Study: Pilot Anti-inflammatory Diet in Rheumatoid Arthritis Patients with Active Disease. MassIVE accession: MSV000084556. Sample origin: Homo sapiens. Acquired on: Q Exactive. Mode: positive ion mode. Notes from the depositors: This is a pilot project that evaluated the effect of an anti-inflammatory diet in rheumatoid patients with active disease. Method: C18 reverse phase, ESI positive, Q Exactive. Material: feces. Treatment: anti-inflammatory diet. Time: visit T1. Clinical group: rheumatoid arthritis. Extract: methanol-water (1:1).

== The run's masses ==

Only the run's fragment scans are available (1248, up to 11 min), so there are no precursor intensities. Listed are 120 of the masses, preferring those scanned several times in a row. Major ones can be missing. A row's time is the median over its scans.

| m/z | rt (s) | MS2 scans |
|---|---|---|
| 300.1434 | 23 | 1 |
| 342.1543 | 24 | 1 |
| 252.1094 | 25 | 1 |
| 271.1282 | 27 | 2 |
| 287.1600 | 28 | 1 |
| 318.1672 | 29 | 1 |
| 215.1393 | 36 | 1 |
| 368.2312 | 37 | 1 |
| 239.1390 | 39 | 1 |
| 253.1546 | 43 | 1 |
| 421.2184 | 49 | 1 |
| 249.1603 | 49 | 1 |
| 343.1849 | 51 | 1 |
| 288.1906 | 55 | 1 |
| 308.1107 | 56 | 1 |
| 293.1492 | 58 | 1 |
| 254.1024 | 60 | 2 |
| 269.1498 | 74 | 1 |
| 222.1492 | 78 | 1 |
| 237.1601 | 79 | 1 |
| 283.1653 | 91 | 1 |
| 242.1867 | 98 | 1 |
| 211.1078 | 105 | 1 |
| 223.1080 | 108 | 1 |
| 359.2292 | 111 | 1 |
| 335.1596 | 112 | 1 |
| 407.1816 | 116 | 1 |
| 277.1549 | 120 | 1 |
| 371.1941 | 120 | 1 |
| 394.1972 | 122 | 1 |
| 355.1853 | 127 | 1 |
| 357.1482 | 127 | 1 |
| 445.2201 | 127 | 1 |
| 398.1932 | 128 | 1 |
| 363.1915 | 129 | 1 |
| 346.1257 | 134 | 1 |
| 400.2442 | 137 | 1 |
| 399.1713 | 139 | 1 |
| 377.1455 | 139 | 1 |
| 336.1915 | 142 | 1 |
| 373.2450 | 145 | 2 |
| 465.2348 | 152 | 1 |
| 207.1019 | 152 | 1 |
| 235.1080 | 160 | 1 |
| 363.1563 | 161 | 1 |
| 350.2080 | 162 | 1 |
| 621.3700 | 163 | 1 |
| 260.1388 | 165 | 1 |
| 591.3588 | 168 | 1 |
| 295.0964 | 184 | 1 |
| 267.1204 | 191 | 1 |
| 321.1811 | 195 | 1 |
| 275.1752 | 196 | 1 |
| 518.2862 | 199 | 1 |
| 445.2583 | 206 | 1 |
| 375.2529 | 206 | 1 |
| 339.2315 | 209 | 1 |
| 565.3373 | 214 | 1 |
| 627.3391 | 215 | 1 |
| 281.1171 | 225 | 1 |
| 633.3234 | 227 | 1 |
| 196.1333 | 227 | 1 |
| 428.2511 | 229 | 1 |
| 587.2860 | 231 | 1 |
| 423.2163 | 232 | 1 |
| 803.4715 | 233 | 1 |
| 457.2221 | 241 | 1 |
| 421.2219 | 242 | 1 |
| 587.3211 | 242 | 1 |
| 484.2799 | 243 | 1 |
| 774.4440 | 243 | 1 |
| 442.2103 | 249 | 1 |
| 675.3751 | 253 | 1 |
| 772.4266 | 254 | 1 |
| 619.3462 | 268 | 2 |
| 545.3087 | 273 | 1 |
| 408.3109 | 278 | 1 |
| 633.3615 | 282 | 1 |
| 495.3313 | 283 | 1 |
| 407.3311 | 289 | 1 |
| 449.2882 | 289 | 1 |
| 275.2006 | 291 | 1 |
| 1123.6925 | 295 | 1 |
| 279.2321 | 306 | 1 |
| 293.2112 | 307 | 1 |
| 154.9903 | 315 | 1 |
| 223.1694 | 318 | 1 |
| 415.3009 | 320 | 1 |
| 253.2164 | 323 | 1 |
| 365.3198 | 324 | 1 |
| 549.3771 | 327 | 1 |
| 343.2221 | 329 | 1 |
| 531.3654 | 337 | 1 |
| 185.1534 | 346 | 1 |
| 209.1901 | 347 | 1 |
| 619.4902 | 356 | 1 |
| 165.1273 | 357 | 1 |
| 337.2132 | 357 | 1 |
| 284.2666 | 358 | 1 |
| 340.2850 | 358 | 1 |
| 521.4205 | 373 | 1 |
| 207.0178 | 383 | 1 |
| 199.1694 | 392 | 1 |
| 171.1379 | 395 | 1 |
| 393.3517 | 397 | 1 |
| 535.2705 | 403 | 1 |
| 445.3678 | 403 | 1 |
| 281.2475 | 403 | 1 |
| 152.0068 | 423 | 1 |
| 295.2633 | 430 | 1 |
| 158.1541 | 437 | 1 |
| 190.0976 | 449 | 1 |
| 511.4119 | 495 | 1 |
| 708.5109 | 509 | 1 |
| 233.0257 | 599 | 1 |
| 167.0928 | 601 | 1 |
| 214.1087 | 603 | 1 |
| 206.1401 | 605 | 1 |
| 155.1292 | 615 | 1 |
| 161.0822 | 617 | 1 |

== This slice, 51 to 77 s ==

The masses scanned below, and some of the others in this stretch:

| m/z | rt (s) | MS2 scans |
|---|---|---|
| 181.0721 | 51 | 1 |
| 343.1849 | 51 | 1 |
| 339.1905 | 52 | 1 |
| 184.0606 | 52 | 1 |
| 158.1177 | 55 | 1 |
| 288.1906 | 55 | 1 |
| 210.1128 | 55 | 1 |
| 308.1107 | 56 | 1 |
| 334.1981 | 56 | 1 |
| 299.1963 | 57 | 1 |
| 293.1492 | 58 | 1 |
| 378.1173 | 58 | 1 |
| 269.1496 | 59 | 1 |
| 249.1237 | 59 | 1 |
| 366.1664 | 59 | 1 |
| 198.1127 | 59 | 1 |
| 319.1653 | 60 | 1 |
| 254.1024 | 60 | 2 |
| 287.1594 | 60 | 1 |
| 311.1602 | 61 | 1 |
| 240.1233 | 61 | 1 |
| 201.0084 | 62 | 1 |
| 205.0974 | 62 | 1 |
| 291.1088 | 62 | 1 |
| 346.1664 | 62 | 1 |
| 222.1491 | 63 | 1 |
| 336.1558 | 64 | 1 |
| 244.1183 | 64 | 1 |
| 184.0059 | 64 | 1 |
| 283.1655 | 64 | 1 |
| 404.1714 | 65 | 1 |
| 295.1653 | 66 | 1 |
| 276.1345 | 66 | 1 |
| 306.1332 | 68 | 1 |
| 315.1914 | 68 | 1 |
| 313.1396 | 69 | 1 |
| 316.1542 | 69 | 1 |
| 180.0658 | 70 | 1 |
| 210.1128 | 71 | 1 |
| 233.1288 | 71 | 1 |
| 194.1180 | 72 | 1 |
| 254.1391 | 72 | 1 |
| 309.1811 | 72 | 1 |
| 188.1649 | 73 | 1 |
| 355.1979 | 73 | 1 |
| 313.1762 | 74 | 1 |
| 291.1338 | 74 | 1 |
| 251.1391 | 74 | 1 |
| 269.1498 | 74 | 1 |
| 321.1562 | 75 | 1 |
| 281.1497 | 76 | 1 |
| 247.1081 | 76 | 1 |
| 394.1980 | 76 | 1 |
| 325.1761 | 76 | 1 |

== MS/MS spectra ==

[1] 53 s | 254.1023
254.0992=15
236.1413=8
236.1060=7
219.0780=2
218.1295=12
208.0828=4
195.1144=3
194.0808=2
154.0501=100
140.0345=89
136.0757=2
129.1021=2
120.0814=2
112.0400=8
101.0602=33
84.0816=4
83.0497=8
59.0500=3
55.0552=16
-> The ion is C12H16NO5+.
Assigned peaks: m/z 55.0552 C4H7+; m/z 83.0497 C5H7O+; m/z 101.0602 C5H9O2+; m/z 112.0400 C5H6NO2+; m/z 140.0345 C6H6NO3+; m/z 154.0501 C7H8NO3+

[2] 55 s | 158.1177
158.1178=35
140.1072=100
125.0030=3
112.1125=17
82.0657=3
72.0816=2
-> The ion is C8H16NO2+. This scan alone may not settle the call.
Assigned peaks: m/z 112.1125 C7H14N+ (CH2O2 lost); m/z 140.1072 C8H14NO+ (H2O lost); m/z 158.1178 precursor
Ranked candidates for C8H15NO2 [M+H]+: 0.25 2-aminooct-5-enoic acid, CCC=CCCC(N)C(=O)O; 0.04 5-propylpyrrolidine-2-carboxylic acid, CCCC1CCC(C(=O)O)N1; 0.71 other

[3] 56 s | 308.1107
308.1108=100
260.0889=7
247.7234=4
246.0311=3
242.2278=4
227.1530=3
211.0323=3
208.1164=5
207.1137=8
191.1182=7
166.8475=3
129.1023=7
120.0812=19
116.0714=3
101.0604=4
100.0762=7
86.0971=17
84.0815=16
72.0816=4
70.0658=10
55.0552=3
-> Tentative composition C13H19NNaO6+. Another ion of the same compound would help confirm this.
Assigned peaks: m/z 55.0552 C4H7+; m/z 70.0658 C4H8N+; m/z 72.0816 C4H10N+; m/z 84.0815 C5H10N+; m/z 86.0971 C5H12N+; m/z 100.0762 C5H10NO+; m/z 101.0604 C5H9O2+; m/z 116.0714 C5H10NO2+; m/z 120.0812 C8H10N+; m/z 308.1108 precursor

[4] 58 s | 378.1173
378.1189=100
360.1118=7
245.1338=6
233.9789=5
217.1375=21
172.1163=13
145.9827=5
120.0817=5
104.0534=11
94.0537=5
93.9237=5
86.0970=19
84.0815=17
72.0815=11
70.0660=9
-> Small ions: 120.0817 C8H10N+, 86.0970 C5H12N+, 84.0815 C5H10N+, 72.0815 C4H10N+, 70.0660 C4H8N+. Possible markers: 120.0817 (phenylalanine immonium), 86.0970 (leucine or isoleucine immonium), 84.0815 (lysine or pipecolate immonium).

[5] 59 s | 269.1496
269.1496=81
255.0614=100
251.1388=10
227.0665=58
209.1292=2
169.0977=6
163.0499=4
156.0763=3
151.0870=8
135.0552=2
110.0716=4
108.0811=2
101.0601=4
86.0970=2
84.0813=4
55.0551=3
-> Tentative composition C13H21N2O4+. Another ion of the same compound would help confirm this. Much of the strong signal is not assigned to this ion.

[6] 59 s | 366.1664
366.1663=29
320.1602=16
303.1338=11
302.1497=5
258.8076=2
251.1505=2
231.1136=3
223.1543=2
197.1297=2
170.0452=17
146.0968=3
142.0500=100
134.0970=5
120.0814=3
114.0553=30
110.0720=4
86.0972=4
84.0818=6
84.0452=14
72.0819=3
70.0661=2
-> Likely formula C17H23N3O6 ([M+H]+, ion C17H24N3O6+). This scan alone may not settle the call.
Assigned peaks: m/z 84.0452 C4H6NO+; m/z 84.0818 C5H10N+; m/z 114.0553 C5H8NO2+; m/z 134.0970 C9H12N+; m/z 142.0500 C6H8NO3+; m/z 170.0452 C7H8NO4+; m/z 366.1663 precursor

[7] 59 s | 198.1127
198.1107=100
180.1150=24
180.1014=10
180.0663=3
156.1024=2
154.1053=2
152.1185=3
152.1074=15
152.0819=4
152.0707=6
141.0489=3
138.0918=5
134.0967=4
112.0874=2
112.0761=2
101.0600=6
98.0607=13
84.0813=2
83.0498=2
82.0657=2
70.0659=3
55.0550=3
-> Precursor loses CH2O2 to 152.1074, C2H6O to 152.0707, C2H4O2 to 138.0918, CH2O2 + H2O to 134.0967. Small ions: 156.1024 C8H14NO2+, 152.1185 C8H14N3+, 152.1074 C9H14NO+, 152.0819 C7H10N3O+, 152.0707 C8H10NO2+, 138.0918 C8H12NO+, 134.0967 C9H12N+, 112.0761 C6H10NO+, 101.0600 C5H9O2+, 98.0607 C5H8NO+, 84.0813 C5H10N+, 83.0498 C5H7O+, 82.0657 C5H8N+, 70.0659 C4H8N+.

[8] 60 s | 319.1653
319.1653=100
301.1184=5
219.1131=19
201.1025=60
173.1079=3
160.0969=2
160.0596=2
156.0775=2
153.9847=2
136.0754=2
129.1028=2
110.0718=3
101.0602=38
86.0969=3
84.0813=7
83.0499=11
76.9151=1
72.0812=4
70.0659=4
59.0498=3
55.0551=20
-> Tentative composition C17H23N2O4+. The call may need more than this one scan.
Assigned peaks: m/z 55.0551 C4H7+; m/z 59.0498 C3H7O+; m/z 70.0659 C4H8N+; m/z 72.0812 C4H10N+; m/z 83.0499 C5H7O+; m/z 84.0813 C5H10N+; m/z 86.0969 C5H12N+; m/z 101.0602 C5H9O2+; m/z 173.1079 C11H13N2+; m/z 201.1025 C12H13N2O+; m/z 219.1131 C12H15N2O2+; m/z 319.1653 precursor

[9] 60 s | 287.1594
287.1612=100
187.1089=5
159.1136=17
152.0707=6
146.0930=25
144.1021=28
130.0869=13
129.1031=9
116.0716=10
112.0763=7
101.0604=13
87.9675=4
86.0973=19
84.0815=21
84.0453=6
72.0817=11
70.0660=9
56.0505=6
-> Tentative composition C13H23N2O5+. Class: Carboxylic acids and derivatives.
Assigned peaks: m/z 56.0505 C3H6N+; m/z 70.0660 C4H8N+; m/z 72.0817 C4H10N+; m/z 84.0453 C4H6NO+; m/z 84.0815 C5H10N+; m/z 86.0973 C5H12N+; m/z 101.0604 C5H9O2+; m/z 112.0763 C6H10NO+; m/z 116.0716 C5H10NO2+; m/z 129.1031 C6H13N2O+; m/z 130.0869 C6H12NO2+; m/z 144.1021 C7H14NO2+; m/z 152.0707 C8H10NO2+; m/z 159.1136 C7H15N2O2+; m/z 187.1089 C8H15N2O3+; m/z 287.1612 precursor

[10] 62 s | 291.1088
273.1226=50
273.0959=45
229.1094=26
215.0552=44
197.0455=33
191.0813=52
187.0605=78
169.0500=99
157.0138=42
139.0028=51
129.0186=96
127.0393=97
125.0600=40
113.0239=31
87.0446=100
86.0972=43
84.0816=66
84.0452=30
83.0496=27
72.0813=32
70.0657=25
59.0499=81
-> Tentative formulas, best first: C13H15N4O4+, score 0.75. Top candidate: [M+H]+ of C13H14N4O4. If C13H15N4O4+: assigned product ions: 229.1094 C12H13N4O+, 191.0813 C10H11N2O2+, 169.0500 C8H9O4+, 129.0186 C5H5O4+, 127.0393 C6H7O3+, 125.0600 C7H9O2+, 113.0239 C5H5O3+, 87.0446 C4H7O2+, 84.0816 C5H10N+, 84.0452 C4H6NO+, 83.0496 C5H7O+, 72.0813 C4H10N+, 70.0657 C4H8N+, 59.0499 C3H7O+.

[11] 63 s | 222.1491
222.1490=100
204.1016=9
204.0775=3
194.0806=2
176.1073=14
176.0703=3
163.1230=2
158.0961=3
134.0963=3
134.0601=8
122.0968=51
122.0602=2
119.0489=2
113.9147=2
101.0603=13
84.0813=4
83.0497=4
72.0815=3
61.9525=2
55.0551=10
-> Tentative composition C13H20NO2+.
Assigned peaks: m/z 55.0551 C4H7+; m/z 72.0815 C4H10N+; m/z 83.0497 C5H7O+; m/z 84.0813 C5H10N+; m/z 101.0603 C5H9O2+; m/z 119.0489 C8H7O+; m/z 122.0968 C8H12N+; m/z 134.0601 C8H8NO+ (C5H12O lost); m/z 134.0963 C9H12N+ (C4H8O2 lost); m/z 158.0961 C11H12N+; m/z 176.1073 C11H14NO+ (C2H6O lost); m/z 222.1490 precursor

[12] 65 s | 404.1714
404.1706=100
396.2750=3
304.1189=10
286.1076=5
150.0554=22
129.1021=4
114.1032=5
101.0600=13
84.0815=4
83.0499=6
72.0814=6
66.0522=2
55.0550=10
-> Tentative composition C21H26NO7+.
Assigned peaks: m/z 55.0550 C4H7+; m/z 72.0814 C4H10N+; m/z 83.0499 C5H7O+; m/z 84.0815 C5H10N+; m/z 101.0600 C5H9O2+; m/z 150.0554 C8H8NO2+; m/z 286.1076 C16H16NO4+; m/z 304.1189 C16H18NO5+; m/z 404.1706 precursor

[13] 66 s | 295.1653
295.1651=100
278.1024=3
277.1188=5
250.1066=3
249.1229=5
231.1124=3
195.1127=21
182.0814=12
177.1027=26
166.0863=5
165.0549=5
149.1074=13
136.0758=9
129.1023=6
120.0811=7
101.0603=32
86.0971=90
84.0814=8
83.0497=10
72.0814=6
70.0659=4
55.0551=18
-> Likely formula C15H22N2O4 ([M+H]+, ion C15H23N2O4+). Class: Carboxylic acids and derivatives. This scan alone may not settle the call.
Assigned peaks: m/z 55.0551 C4H7+; m/z 70.0659 C4H8N+; m/z 72.0814 C4H10N+; m/z 83.0497 C5H7O+; m/z 84.0814 C5H10N+; m/z 86.0971 C5H12N+; m/z 101.0603 C5H9O2+; m/z 120.0811 C8H10N+; m/z 129.1023 C6H13N2O+; m/z 136.0758 C8H10NO+; m/z 149.1074 C9H13N2+; m/z 165.0549 C9H9O3+; m/z 166.0863 C9H12NO2+; m/z 177.1027 C10H13N2O+; m/z 182.0814 C9H12NO3+; m/z 195.1127 C10H15N2O2+; m/z 295.1651 precursor
Ranked candidates for C15H22N2O4 [M+H]+: 0.06 Ile-Tyr, CCC(C)C(N)C(=O)NC(Cc1ccc(O)cc1)C(=O)O; 0.04 H-Leu-Tyr-OH, CC(C)CC(N)C(=O)NC(Cc1ccc(O)cc1)C(=O)O; 0.90 other

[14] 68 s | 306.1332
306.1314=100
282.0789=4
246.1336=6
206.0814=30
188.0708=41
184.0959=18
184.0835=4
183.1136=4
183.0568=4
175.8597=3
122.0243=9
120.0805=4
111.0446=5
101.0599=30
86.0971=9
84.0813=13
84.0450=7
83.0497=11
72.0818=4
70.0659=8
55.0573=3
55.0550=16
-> Tentative formulas, best first: C16H20NO5+, score 0.63. If C16H20NO5+: fragments: 206.0814 C11H12NO3+, 188.0708 C11H10NO2+, 122.0243 C6H4NO2+, 120.0805 C8H10N+, 111.0446 C6H7O2+, 101.0599 C5H9O2+, 86.0971 C5H12N+, 84.0813 C5H10N+, 84.0450 C4H6NO+, 83.0497 C5H7O+, 72.0818 C4H10N+, 70.0659 C4H8N+, 55.0550 C4H7+.

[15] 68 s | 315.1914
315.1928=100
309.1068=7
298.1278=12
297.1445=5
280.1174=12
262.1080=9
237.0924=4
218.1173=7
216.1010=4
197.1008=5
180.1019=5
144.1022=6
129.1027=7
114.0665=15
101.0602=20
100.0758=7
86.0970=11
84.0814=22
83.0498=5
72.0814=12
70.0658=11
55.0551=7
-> Tentative composition C15H27N2O5+. This scan alone may not settle the call.
Assigned peaks: m/z 55.0551 C4H7+; m/z 70.0658 C4H8N+; m/z 72.0814 C4H10N+; m/z 83.0498 C5H7O+; m/z 84.0814 C5H10N+; m/z 86.0970 C5H12N+; m/z 100.0758 C5H10NO+; m/z 101.0602 C5H9O2+; m/z 129.1027 C6H13N2O+; m/z 144.1022 C7H14NO2+; m/z 180.1019 C10H14NO2+; m/z 218.1173 C13H16NO2+; m/z 315.1928 precursor

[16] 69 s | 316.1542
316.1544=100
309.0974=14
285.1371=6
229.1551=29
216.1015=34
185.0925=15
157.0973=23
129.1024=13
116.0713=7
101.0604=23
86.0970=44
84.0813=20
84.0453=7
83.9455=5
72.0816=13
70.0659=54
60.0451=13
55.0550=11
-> Small ions: 157.0973 C7H13N2O2+, 129.1024 C6H13N2O+, 116.0713 C5H10NO2+, 101.0604 C5H9O2+, 86.0970 C5H12N+, 84.0813 C5H10N+, 72.0816 C4H10N+, 70.0659 C4H8N+, 60.0451 C2H6NO+. Possible markers: 86.0970 (leucine or isoleucine immonium), 84.0813 (lysine or pipecolate immonium), 70.0659 (proline immonium).

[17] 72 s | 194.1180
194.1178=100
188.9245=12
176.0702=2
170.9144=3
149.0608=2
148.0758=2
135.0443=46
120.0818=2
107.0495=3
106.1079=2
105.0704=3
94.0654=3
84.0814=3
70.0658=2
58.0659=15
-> Tentatively (4-carboxyphenyl)methyl-trimethylazanium, C[N+](C)(C)Cc1ccc(C(=O)O)cc1 (C11H16NO2, [M]+).
Assigned peaks: m/z 58.0659 C3H8N+; m/z 70.0658 C4H8N+; m/z 84.0814 C5H10N+; m/z 94.0654 C6H8N+; m/z 105.0704 C8H9+ (C3H7NO2 lost); m/z 107.0495 C7H7O+ (C4H9NO lost); m/z 135.0443 C8H7O2+ (C3H9N lost); m/z 148.0758 C9H10NO+ (C2H6O lost); m/z 149.0608 C9H9O2+ (C2H7N lost); m/z 194.1178 precursor
Ranked candidates for C11H16NO2 [M]+: 0.65 (4-carboxyphenyl)methyl-trimethylazanium, C[N+](C)(C)Cc1ccc(C(=O)O)cc1; 0.03 (3-carboxyphenyl)methyl-trimethylazanium, C[N+](C)(C)Cc1cccc(C(=O)O)c1; 0.32 other

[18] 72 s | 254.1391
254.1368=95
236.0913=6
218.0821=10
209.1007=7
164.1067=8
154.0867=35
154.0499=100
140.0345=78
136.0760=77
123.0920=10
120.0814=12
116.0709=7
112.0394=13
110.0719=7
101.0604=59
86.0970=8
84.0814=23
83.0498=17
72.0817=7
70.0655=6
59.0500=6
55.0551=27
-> Tentative formulas, best first: C13H20NO4+, score 0.77. If C13H20NO4+: fragment formulas: 164.1067 C10H14NO+, 154.0867 C8H12NO2+, 154.0499 C7H8NO3+, 140.0345 C6H6NO3+, 136.0760 C8H10NO+, 120.0814 C8H10N+, 116.0709 C5H10NO2+, 112.0394 C5H6NO2+, 101.0604 C5H9O2+, 86.0970 C5H12N+, 84.0814 C5H10N+, 83.0498 C5H7O+, 72.0817 C4H10N+, 70.0655 C4H8N+, 59.0500 C3H7O+, 55.0551 C4H7+.

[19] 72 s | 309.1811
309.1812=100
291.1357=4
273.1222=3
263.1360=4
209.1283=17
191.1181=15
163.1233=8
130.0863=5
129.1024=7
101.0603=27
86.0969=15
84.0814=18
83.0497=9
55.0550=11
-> Likely formula C16H24N2O4 ([M+H]+, ion C16H25N2O4+).
Assigned peaks: m/z 55.0550 C4H7+; m/z 83.0497 C5H7O+; m/z 84.0814 C5H10N+; m/z 86.0969 C5H12N+; m/z 101.0603 C5H9O2+; m/z 129.1024 C6H13N2O+; m/z 130.0863 C6H12NO2+; m/z 163.1233 C10H15N2+; m/z 191.1181 C11H15N2O+; m/z 209.1283 C11H17N2O2+; m/z 309.1812 precursor

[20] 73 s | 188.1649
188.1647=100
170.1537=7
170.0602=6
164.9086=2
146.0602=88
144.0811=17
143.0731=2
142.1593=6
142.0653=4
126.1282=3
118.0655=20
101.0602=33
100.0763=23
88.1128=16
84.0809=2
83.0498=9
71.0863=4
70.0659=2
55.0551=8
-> Likely formula C10H21NO2 ([M+H]+, ion C10H22NO2+).

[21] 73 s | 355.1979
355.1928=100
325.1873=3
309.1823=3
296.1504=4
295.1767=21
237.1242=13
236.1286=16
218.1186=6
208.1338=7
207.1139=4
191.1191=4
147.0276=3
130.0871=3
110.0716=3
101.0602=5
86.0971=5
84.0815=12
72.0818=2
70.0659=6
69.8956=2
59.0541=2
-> Precursor loses CH2O to 325.1873, C2H4O2 to 295.1767. Small ions: 130.0871 C6H12NO2+, 110.0716 C5H8N3+, 101.0602 C5H9O2+, 86.0971 C5H12N+, 84.0815 C5H10N+, 70.0659 C4H8N+. Possible markers: 110.0716 (histidine immonium), 86.0971 (leucine or isoleucine immonium), 84.0815 (lysine or pipecolate immonium). Tentative formulas, best first: C16H27N4O5+, score 0.44.

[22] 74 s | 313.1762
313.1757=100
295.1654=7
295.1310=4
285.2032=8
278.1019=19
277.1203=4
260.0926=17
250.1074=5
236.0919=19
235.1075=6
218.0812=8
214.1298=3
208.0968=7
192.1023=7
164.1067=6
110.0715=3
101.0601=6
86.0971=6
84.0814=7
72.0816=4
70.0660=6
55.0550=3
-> Precursor loses H2O to 295.1654. Small ions: 110.0715 C5H8N3+, 101.0601 C5H9O2+, 86.0971 C5H12N+, 84.0814 C5H10N+, 72.0816 C4H10N+, 55.0550 C4H7+. Possible markers: 110.0715 (histidine immonium), 86.0971 (leucine or isoleucine immonium), 84.0814 (lysine or pipecolate immonium).

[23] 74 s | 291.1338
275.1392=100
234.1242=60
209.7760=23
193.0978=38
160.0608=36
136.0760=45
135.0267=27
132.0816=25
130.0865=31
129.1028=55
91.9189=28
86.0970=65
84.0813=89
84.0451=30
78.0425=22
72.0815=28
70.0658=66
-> Tentative composition C15H19N2O4+.
Assigned peaks: m/z 70.0658 C4H8N+; m/z 72.0815 C4H10N+; m/z 84.0451 C4H6NO+; m/z 84.0813 C5H10N+; m/z 86.0970 C5H12N+; m/z 129.1028 C6H13N2O+; m/z 130.0865 C6H12NO2+; m/z 132.0816 C9H10N+; m/z 136.0760 C8H10NO+; m/z 160.0608 C6H10NO4+; m/z 193.0978 C10H13N2O2+ (C5H6O2 lost)

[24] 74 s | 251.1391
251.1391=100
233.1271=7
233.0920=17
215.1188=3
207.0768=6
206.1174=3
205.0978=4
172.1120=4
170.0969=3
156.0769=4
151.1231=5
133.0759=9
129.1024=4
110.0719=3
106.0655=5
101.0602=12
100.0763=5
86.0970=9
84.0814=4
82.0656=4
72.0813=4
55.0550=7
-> Tentative composition C13H19N2O3+.
Assigned peaks: m/z 55.0550 C4H7+; m/z 72.0813 C4H10N+; m/z 82.0656 C5H8N+; m/z 84.0814 C5H10N+; m/z 86.0970 C5H12N+; m/z 100.0763 C5H10NO+; m/z 101.0602 C5H9O2+; m/z 106.0655 C7H8N+; m/z 129.1024 C6H13N2O+; m/z 133.0759 C8H9N2+; m/z 151.1231 C9H15N2+; m/z 170.0969 C12H12N+; m/z 172.1120 C12H14N+ (CH5NO3 lost); m/z 205.0978 C11H13N2O2+ (C2H6O lost); m/z 206.1174 C12H16NO2+ (CH3NO lost); m/z 207.0768 C10H11N2O3+ (C3H8 lost); m/z 215.1188 C13H15N2O+ (2 H2O lost); m/z 251.1391 precursor

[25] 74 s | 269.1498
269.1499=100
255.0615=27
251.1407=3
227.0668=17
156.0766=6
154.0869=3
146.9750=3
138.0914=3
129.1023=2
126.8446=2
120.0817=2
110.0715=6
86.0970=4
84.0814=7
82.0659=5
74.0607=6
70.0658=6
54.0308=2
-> Tentative composition C13H21N2O4+. Another ion of the same compound would help confirm this.

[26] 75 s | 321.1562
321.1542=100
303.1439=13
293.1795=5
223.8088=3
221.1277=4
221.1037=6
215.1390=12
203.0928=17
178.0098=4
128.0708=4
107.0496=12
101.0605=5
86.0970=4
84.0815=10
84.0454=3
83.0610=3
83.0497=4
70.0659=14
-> Small ions: 128.0708 C6H10NO2+, 107.0496 C7H7O+, 101.0605 C5H9O2+, 86.0970 C5H12N+, 84.0815 C5H10N+, 83.0610 C4H7N2+, 83.0497 C5H7O+, 70.0659 C4H8N+. Possible markers: 86.0970 (leucine or isoleucine immonium), 84.0815 (lysine or pipecolate immonium), 70.0659 (proline immonium).

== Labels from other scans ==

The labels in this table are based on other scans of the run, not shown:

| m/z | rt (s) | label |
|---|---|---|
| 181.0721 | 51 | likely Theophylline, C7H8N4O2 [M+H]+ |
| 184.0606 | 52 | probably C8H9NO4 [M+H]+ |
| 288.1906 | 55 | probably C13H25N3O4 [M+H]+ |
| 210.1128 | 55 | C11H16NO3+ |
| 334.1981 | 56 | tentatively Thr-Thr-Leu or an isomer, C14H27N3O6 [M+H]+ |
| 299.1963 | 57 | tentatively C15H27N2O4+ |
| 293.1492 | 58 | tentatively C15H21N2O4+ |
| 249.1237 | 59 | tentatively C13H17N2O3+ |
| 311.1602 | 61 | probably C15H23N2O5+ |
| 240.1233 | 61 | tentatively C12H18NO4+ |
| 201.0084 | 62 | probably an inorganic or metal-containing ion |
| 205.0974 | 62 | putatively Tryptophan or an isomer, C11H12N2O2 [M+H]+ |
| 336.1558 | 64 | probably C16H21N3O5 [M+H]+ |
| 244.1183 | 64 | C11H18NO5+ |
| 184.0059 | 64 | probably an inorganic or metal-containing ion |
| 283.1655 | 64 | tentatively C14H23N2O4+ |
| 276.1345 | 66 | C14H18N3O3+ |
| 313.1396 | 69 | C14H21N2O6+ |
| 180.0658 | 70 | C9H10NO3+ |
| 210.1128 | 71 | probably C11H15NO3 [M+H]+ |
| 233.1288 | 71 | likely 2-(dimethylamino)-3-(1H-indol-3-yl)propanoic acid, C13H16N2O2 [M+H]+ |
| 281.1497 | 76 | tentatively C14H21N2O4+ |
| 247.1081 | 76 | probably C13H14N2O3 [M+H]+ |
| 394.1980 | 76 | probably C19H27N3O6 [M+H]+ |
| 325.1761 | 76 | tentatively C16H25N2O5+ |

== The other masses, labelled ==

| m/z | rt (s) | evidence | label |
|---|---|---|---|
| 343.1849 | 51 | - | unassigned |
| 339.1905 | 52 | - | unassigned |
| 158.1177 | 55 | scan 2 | probably C8H16NO2+ |
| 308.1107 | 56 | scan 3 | tentatively C13H19NNaO6+ |
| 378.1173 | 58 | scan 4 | unassigned |
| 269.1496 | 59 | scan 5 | tentatively C13H21N2O4+ (the spectrum may be mixed) |
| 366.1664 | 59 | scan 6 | probably C17H23N3O6 [M+H]+ |
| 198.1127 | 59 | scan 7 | unassigned |
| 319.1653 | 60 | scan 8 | tentatively C17H23N2O4+ |
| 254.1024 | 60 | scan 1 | C12H16NO5+ |
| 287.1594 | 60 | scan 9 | tentatively C13H23N2O5+ |
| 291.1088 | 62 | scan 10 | unassigned |
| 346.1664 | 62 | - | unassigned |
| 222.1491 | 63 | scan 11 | tentatively C13H20NO2+ |
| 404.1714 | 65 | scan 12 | tentatively C21H26NO7+ |
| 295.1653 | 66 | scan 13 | probably C15H22N2O4 [M+H]+ |
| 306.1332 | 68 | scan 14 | unassigned |
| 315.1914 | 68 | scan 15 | tentatively C15H27N2O5+ |
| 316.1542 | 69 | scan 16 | unassigned |
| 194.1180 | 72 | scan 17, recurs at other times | tentatively (4-carboxyphenyl)methyl-trimethylazanium, C11H16NO2 [M]+, usually a lab contaminant (perhaps background, or a peak's tail) |
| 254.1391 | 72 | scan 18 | unassigned |
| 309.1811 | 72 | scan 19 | probably C16H24N2O4 [M+H]+ |
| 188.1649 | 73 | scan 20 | probably C10H21NO2 [M+H]+ |
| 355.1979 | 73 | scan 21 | unassigned |
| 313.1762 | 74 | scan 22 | unassigned |
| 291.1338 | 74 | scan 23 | tentatively C15H19N2O4+ |
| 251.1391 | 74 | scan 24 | tentatively C13H19N2O3+ |
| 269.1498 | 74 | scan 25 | tentatively C13H21N2O4+ |
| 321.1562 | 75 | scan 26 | unassigned |